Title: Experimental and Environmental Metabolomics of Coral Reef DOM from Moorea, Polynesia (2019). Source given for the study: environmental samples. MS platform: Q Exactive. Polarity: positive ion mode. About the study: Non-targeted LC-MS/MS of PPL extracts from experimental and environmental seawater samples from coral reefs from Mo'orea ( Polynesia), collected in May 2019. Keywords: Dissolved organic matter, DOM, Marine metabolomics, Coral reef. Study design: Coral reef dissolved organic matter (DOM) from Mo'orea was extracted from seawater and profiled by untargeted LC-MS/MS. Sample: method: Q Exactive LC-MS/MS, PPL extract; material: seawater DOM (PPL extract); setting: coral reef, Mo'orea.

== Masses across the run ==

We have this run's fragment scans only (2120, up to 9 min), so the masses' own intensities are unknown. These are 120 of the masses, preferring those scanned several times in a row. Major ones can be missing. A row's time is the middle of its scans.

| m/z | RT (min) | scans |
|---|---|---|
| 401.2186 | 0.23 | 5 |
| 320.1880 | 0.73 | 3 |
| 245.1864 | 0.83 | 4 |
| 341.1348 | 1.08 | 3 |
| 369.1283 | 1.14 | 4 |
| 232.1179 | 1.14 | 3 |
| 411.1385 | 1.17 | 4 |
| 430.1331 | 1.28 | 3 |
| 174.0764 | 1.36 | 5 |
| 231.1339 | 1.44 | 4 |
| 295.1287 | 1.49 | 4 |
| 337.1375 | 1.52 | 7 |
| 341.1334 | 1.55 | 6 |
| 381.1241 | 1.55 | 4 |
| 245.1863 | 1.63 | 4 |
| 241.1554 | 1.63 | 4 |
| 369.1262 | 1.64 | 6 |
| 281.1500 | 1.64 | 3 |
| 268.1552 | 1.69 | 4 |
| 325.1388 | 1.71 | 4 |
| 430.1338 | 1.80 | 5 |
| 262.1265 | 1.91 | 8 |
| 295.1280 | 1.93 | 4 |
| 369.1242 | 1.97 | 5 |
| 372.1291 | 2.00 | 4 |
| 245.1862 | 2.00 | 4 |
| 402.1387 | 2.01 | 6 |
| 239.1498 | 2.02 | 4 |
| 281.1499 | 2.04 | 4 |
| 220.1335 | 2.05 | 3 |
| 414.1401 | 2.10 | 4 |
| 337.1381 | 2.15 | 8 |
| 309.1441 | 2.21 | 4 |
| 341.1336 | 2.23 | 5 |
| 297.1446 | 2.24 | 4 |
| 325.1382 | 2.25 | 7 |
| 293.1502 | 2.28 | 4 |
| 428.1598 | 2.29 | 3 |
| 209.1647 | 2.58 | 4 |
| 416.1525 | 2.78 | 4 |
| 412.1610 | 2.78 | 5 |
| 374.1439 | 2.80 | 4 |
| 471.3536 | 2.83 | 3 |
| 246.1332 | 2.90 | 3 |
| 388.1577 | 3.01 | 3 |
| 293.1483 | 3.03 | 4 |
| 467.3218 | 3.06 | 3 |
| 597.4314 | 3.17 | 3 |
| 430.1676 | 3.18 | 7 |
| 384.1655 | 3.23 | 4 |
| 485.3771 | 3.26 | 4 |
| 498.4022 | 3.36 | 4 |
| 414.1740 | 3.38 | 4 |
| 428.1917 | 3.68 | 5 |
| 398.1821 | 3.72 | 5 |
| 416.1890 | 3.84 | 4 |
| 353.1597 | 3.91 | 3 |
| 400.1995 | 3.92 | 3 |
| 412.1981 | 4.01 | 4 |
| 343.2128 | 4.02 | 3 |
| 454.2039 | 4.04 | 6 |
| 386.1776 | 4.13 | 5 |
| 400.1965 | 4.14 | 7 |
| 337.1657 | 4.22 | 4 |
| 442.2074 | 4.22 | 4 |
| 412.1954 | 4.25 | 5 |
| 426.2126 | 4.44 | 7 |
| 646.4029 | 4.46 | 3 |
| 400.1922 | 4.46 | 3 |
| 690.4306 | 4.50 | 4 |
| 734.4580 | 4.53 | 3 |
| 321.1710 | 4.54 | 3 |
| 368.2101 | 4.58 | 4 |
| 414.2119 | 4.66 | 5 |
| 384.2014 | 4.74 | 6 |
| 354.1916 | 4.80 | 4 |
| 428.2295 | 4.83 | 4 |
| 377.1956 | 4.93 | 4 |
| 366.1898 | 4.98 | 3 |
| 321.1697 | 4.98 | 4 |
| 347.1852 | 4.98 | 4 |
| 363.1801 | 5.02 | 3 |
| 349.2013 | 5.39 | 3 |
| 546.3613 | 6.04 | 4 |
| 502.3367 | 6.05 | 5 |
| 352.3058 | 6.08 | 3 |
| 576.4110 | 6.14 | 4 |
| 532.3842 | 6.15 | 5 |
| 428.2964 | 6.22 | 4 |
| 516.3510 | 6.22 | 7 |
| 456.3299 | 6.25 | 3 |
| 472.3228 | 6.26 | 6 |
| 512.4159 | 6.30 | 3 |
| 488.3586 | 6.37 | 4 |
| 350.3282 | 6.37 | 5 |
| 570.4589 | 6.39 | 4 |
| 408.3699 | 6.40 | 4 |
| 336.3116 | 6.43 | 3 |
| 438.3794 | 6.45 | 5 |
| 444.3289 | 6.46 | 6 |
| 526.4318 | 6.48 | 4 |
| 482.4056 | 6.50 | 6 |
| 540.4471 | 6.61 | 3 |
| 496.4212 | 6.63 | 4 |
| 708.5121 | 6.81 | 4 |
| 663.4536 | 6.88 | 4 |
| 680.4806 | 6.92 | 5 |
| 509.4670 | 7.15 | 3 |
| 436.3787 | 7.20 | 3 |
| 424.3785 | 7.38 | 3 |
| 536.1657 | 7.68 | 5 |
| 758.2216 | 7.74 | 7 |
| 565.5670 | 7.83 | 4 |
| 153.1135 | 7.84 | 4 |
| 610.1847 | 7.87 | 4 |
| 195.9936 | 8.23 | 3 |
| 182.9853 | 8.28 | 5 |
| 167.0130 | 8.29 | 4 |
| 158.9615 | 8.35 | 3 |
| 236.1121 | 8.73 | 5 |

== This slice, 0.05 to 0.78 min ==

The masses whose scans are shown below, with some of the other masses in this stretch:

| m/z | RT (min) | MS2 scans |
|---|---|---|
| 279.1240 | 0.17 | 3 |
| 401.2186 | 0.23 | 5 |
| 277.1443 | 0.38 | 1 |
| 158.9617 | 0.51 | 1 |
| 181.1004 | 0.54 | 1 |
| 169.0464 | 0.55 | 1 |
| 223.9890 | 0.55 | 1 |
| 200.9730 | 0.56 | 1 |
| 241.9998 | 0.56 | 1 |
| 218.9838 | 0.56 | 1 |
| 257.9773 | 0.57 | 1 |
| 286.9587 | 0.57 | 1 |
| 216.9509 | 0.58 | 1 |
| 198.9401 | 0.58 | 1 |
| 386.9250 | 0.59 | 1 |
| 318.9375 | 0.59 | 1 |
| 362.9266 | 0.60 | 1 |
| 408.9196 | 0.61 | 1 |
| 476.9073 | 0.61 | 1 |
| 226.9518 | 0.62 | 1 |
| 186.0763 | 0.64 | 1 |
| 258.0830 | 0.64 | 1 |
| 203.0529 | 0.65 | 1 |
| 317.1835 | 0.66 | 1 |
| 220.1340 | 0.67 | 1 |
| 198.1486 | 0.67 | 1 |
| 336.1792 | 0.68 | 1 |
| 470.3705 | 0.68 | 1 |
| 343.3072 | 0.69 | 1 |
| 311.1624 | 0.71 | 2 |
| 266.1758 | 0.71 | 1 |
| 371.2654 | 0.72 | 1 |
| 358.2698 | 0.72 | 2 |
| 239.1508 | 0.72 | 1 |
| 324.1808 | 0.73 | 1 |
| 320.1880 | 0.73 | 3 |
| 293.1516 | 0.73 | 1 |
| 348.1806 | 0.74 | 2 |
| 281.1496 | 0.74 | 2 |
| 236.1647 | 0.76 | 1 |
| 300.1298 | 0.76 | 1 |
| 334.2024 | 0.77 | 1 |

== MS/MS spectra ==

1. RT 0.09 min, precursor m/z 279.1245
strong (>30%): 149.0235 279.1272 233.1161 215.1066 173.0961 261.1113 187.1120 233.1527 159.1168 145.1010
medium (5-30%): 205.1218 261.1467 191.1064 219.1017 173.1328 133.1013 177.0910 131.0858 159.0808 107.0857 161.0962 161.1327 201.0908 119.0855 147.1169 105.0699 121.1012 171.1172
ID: By mass alone: 173.1328 C13H17+, 171.1172 C13H15+, 161.1327 C12H17+, 159.1168 C12H15+, 147.1169 C11H15+, 145.1010 C11H13+, 133.1013 C10H13+, 131.0858 C10H11+, 121.1012 C9H13+, 119.0855 C9H11+, 107.0857 C8H11+, 105.0699 C8H9+.

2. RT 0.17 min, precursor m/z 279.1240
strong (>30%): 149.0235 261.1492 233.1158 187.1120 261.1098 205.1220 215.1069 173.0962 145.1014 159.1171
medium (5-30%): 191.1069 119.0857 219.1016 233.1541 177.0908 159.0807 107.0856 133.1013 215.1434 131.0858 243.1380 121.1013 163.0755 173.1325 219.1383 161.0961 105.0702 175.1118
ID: Neutral losses: CH2O2 + H2O to 215.1069. By mass alone: 173.1325 C13H17+, 159.1171 C12H15+, 145.1014 C11H13+, 133.1013 C10H13+, 131.0858 C10H11+, 121.1013 C9H13+, 119.0857 C9H11+, 107.0856 C8H11+, 105.0702 C8H9+.

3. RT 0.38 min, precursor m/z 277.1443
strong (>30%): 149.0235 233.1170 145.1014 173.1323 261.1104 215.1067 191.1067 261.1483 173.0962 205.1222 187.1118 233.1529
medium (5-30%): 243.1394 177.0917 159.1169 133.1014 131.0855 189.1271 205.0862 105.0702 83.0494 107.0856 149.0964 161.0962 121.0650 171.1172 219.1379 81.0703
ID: Likely formula C16H20O4 ([M+H]+, ion C16H21O4+). Confidence 0.71.
Peak assignments: m/z 81.0703 C6H9+; m/z 83.0494 C5H7O+; m/z 105.0702 C8H9+; m/z 107.0856 C8H11+; m/z 121.0650 C8H9O+; m/z 131.0855 C10H11+; m/z 133.1014 C10H13+; m/z 145.1014 C11H13+; m/z 149.0235 C8H5O3+; m/z 149.0964 C10H13O+; m/z 159.1169 C12H15+; m/z 161.0962 C11H13O+; m/z 171.1172 C13H15+; m/z 173.0962 C12H13O+; m/z 173.1323 C13H17+; m/z 177.0917 C11H13O2+; m/z 187.1118 C13H15O+ (C3H6O3 lost); m/z 189.1271 C13H17O+ (C3H4O3 lost); m/z 191.1067 C12H15O2+ (C4H6O2 lost); m/z 205.0862 C12H13O3+ (C4H8O lost); m/z 205.1222 C13H17O2+ (C3H4O2 lost); m/z 215.1067 C14H15O2+ (C2H6O2 lost); m/z 219.1379 C14H19O2+ (C2H2O2 lost); m/z 233.1170 C14H17O3+ (C2H4O lost); m/z 233.1529 C15H21O2+ (CO2 lost)

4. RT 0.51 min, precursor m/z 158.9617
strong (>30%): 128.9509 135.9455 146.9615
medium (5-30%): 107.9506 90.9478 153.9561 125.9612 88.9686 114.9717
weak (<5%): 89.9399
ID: Likely salt cluster ion. Confidence 0.80.

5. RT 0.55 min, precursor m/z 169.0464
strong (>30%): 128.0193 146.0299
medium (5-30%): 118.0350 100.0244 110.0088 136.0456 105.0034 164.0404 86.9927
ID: Probably not a sample metabolite as such: magnesium adduct ion, MgC5H9N2O3+. Confidence 0.93.

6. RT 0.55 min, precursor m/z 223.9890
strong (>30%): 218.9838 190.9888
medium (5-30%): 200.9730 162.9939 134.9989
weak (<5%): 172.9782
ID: Likely metal adduct ion. Confidence 0.58.

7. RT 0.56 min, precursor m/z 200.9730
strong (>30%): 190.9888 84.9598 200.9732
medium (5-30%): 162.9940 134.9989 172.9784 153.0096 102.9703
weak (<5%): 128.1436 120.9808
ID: Probably not a sample metabolite as such: calcium adduct ion, CaC8H3NO3+. Confidence 0.93.

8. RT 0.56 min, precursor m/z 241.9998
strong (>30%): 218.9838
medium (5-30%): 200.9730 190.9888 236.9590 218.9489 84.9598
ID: Likely inorganic or metal-containing ion. Confidence 0.80.

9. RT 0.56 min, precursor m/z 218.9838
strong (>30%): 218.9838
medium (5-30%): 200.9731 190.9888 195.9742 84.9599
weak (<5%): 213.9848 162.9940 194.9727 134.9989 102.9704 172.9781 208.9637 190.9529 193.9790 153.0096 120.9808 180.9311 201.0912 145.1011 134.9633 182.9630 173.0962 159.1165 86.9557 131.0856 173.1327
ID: Probably not a sample metabolite as such: calcium adduct ion, CaC8H5NO4+. Confidence 0.67.

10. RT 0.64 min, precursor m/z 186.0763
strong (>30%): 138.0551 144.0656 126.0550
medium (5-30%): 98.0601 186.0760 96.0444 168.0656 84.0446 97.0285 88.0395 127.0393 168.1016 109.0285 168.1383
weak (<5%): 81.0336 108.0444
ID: The ion is C8H12NO4+. Confidence 1.00. Class: Organooxygen compounds.
Peak assignments: m/z 81.0336 C5H5O+; m/z 84.0446 C4H6NO+; m/z 88.0395 C3H6NO2+ (C5H6O2 lost); m/z 96.0444 C5H6NO+ (C3H6O3 lost); m/z 97.0285 C5H5O2+ (C3H7NO2 lost); m/z 98.0601 C5H8NO+ (C3H4O3 lost); m/z 108.0444 C6H6NO+ (C2H6O3 lost); m/z 109.0285 C6H5O2+ (C2H7NO2 lost); m/z 126.0550 C6H8NO2+ (C2H4O2 lost); m/z 127.0393 C6H7O3+ (C2H5NO lost); m/z 138.0551 C7H8NO2+ (CH4O2 lost); m/z 144.0656 C6H10NO3+ (C2H2O lost); m/z 168.0656 C8H10NO3+ (H2O lost); m/z 186.0760 precursor

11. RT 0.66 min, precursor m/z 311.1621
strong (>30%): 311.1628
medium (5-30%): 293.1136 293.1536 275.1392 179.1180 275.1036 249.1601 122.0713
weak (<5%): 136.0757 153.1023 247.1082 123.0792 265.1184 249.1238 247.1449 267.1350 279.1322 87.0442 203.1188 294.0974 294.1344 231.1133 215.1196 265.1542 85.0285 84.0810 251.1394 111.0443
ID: By mass alone: 153.1023 C8H13N2O+, 136.0757 C8H10NO+, 122.0713 C6H8N3+, 111.0443 C6H7O2+, 87.0442 C4H7O2+, 85.0285 C4H5O2+, 84.0810 C5H10N+.

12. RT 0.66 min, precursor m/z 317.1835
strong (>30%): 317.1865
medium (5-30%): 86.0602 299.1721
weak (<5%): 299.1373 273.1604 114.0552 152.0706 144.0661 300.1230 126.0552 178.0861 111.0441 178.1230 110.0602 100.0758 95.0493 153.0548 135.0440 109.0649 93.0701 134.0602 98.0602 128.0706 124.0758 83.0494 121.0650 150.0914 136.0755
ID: Neutral losses: H2O to 299.1721. By mass alone: 153.0548 C8H9O3+, 150.0914 C9H12NO+, 144.0661 C6H10NO3+, 128.0706 C6H10NO2+, 126.0552 C6H8NO2+, 124.0758 C7H10NO+, 121.0650 C8H9O+, 114.0552 C5H8NO2+, 111.0441 C6H7O2+, 110.0602 C6H8NO+, 109.0649 C7H9O+, 100.0758 C5H10NO+, 98.0602 C5H8NO+, 95.0493 C6H7O+, 93.0701 C7H9+, 86.0602 C4H8NO+, 83.0494 C5H7O+.

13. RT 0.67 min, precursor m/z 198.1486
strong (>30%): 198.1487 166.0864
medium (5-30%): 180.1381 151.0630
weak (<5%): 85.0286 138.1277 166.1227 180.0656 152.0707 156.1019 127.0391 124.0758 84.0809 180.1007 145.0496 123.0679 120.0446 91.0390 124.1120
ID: The ion is C11H20NO2+.

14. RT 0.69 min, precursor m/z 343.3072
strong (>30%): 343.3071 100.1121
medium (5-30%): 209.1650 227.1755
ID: [M+H]+ of C18H38N4O2; a weak lead is N,N'-bis(6-aminohexyl)hexanediamide, NCCCCCCNC(=O)CCCCC(=O)NCCCCCCN or something close to it. Confidence 0.51.
Candidates for C18H38N4O2 [M+H]+, with the chance of each: 0.34 N,N'-bis(6-aminohexyl)hexanediamide, NCCCCCCNC(=O)CCCCC(=O)NCCCCCCN; 0.66 other
Peak assignments: m/z 100.1121 C6H14N+; m/z 227.1755 C12H23N2O2+; m/z 343.3071 precursor

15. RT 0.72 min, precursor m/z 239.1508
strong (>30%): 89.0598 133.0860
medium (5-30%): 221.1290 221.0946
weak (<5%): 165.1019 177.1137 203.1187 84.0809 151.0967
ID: By mass alone: 133.0860 C6H13O3+, 89.0598 C4H9O2+.

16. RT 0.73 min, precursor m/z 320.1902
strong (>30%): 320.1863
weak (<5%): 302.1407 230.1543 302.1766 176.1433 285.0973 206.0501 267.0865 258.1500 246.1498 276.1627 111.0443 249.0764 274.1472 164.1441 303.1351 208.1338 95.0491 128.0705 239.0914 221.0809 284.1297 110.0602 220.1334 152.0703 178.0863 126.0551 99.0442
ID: By mass alone: 164.1441 C11H18N+, 111.0443 C6H7O2+, 110.0602 C6H8NO+, 99.0442 C5H7O2+, 95.0491 C6H7O+.

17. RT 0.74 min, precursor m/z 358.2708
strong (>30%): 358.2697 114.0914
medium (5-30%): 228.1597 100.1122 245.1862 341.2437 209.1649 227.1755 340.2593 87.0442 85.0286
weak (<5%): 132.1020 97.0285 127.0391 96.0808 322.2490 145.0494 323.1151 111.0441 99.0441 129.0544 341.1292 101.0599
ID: [M+H]+ of C18H35N3O4; best candidate, uncertain: 6-[6-(6-aminohexanoylamino)hexanoylamino]hexanoic acid, NCCCCCC(=O)NCCCCCC(=O)NCCCCCC(=O)O. This scan alone may not settle the call. Confidence 0.63.
Candidates for C18H35N3O4 [M+H]+, with the chance of each: 0.63 6-[6-(6-aminohexanoylamino)hexanoylamino]hexanoic acid, NCCCCCC(=O)NCCCCCC(=O)NCCCCCC(=O)O; 0.37 other
Peak assignments: m/z 85.0286 C4H5O2+; m/z 87.0442 C4H7O2+; m/z 96.0808 C6H10N+; m/z 97.0285 C5H5O2+; m/z 99.0441 C5H7O2+; m/z 100.1122 C6H14N+; m/z 101.0599 C5H9O2+; m/z 111.0441 C6H7O2+; m/z 114.0914 C6H12NO+; m/z 127.0391 C6H7O3+; m/z 129.0544 C6H9O3+; m/z 132.1020 C6H14NO2+; m/z 145.0494 C6H9O4+; m/z 209.1649 C12H21N2O+; m/z 227.1755 C12H23N2O2+; m/z 228.1597 C12H22NO3+; m/z 245.1862 C12H25N2O3+; m/z 322.2490 C18H32N3O2+ (2 H2O lost); m/z 340.2593 C18H34N3O3+ (H2O lost); m/z 341.2437 C18H33N2O4+ (NH3 lost); m/z 358.2697 precursor

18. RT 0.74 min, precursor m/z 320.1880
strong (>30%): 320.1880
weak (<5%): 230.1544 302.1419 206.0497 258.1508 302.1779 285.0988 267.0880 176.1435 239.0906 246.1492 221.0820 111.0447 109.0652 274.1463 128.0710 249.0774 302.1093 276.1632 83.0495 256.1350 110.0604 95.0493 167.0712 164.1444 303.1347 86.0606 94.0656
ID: Neutral losses: H2O to 302.1779, C2H6O to 274.1463. By mass alone: 167.0712 C9H11O3+, 128.0710 C6H10NO2+, 111.0447 C6H7O2+, 110.0604 C6H8NO+, 109.0652 C7H9O+, 95.0493 C6H7O+, 94.0656 C6H8N+, 86.0606 C4H8NO+, 83.0495 C5H7O+.

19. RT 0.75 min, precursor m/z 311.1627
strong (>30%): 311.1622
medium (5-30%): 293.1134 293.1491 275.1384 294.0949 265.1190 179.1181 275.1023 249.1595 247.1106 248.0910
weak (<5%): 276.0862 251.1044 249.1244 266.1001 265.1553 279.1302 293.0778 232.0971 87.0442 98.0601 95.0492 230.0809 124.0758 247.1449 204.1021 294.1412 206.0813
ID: By mass alone: 124.0758 C7H10NO+, 98.0601 C5H8NO+, 95.0492 C6H7O+, 87.0442 C4H7O2+.

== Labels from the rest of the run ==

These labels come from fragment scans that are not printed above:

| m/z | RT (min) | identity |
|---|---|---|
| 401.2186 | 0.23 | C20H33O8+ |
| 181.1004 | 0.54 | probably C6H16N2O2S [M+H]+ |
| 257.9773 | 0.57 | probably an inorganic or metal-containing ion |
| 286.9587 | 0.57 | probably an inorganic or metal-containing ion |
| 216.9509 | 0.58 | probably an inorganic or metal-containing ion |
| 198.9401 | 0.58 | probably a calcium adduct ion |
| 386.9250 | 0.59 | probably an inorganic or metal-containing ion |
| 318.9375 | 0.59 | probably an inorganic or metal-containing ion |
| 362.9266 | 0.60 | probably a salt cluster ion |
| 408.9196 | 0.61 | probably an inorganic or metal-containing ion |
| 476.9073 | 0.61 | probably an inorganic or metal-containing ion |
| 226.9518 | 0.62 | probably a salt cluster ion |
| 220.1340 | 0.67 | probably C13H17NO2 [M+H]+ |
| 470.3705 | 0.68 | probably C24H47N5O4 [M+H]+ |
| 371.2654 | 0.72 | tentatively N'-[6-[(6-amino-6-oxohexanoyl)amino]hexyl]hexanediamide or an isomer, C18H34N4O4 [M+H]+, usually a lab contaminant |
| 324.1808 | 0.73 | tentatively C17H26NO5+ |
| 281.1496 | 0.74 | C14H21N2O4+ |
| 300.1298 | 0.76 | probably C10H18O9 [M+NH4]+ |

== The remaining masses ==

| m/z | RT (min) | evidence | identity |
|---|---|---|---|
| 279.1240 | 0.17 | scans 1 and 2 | unknown |
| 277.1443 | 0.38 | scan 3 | probably C16H20O4 [M+H]+ |
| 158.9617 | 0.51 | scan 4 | probably a salt cluster ion |
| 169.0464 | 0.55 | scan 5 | probably a magnesium adduct ion |
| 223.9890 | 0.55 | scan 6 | probably a metal adduct ion |
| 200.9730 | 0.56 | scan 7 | probably a calcium adduct ion |
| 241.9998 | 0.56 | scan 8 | probably an inorganic or metal-containing ion |
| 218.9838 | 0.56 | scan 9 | probably a calcium adduct ion |
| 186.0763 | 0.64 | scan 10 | C8H12NO4+ |
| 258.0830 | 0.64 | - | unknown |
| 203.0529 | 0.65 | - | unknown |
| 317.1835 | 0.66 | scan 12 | unknown |
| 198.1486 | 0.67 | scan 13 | probably C11H20NO2+ |
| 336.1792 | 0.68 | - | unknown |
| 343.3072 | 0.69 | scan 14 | tentatively N,N'-bis(6-aminohexyl)hexanediamide or an isomer, C18H38N4O2 [M+H]+, usually a lab contaminant |
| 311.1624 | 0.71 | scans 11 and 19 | unknown |
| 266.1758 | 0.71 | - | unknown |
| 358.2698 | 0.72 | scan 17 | tentatively 6-[6-(6-aminohexanoylamino)hexanoylamino]hexanoic acid, C18H35N3O4 [M+H]+, usually a lab contaminant |
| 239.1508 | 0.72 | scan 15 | unknown |
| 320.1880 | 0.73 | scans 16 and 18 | unknown |
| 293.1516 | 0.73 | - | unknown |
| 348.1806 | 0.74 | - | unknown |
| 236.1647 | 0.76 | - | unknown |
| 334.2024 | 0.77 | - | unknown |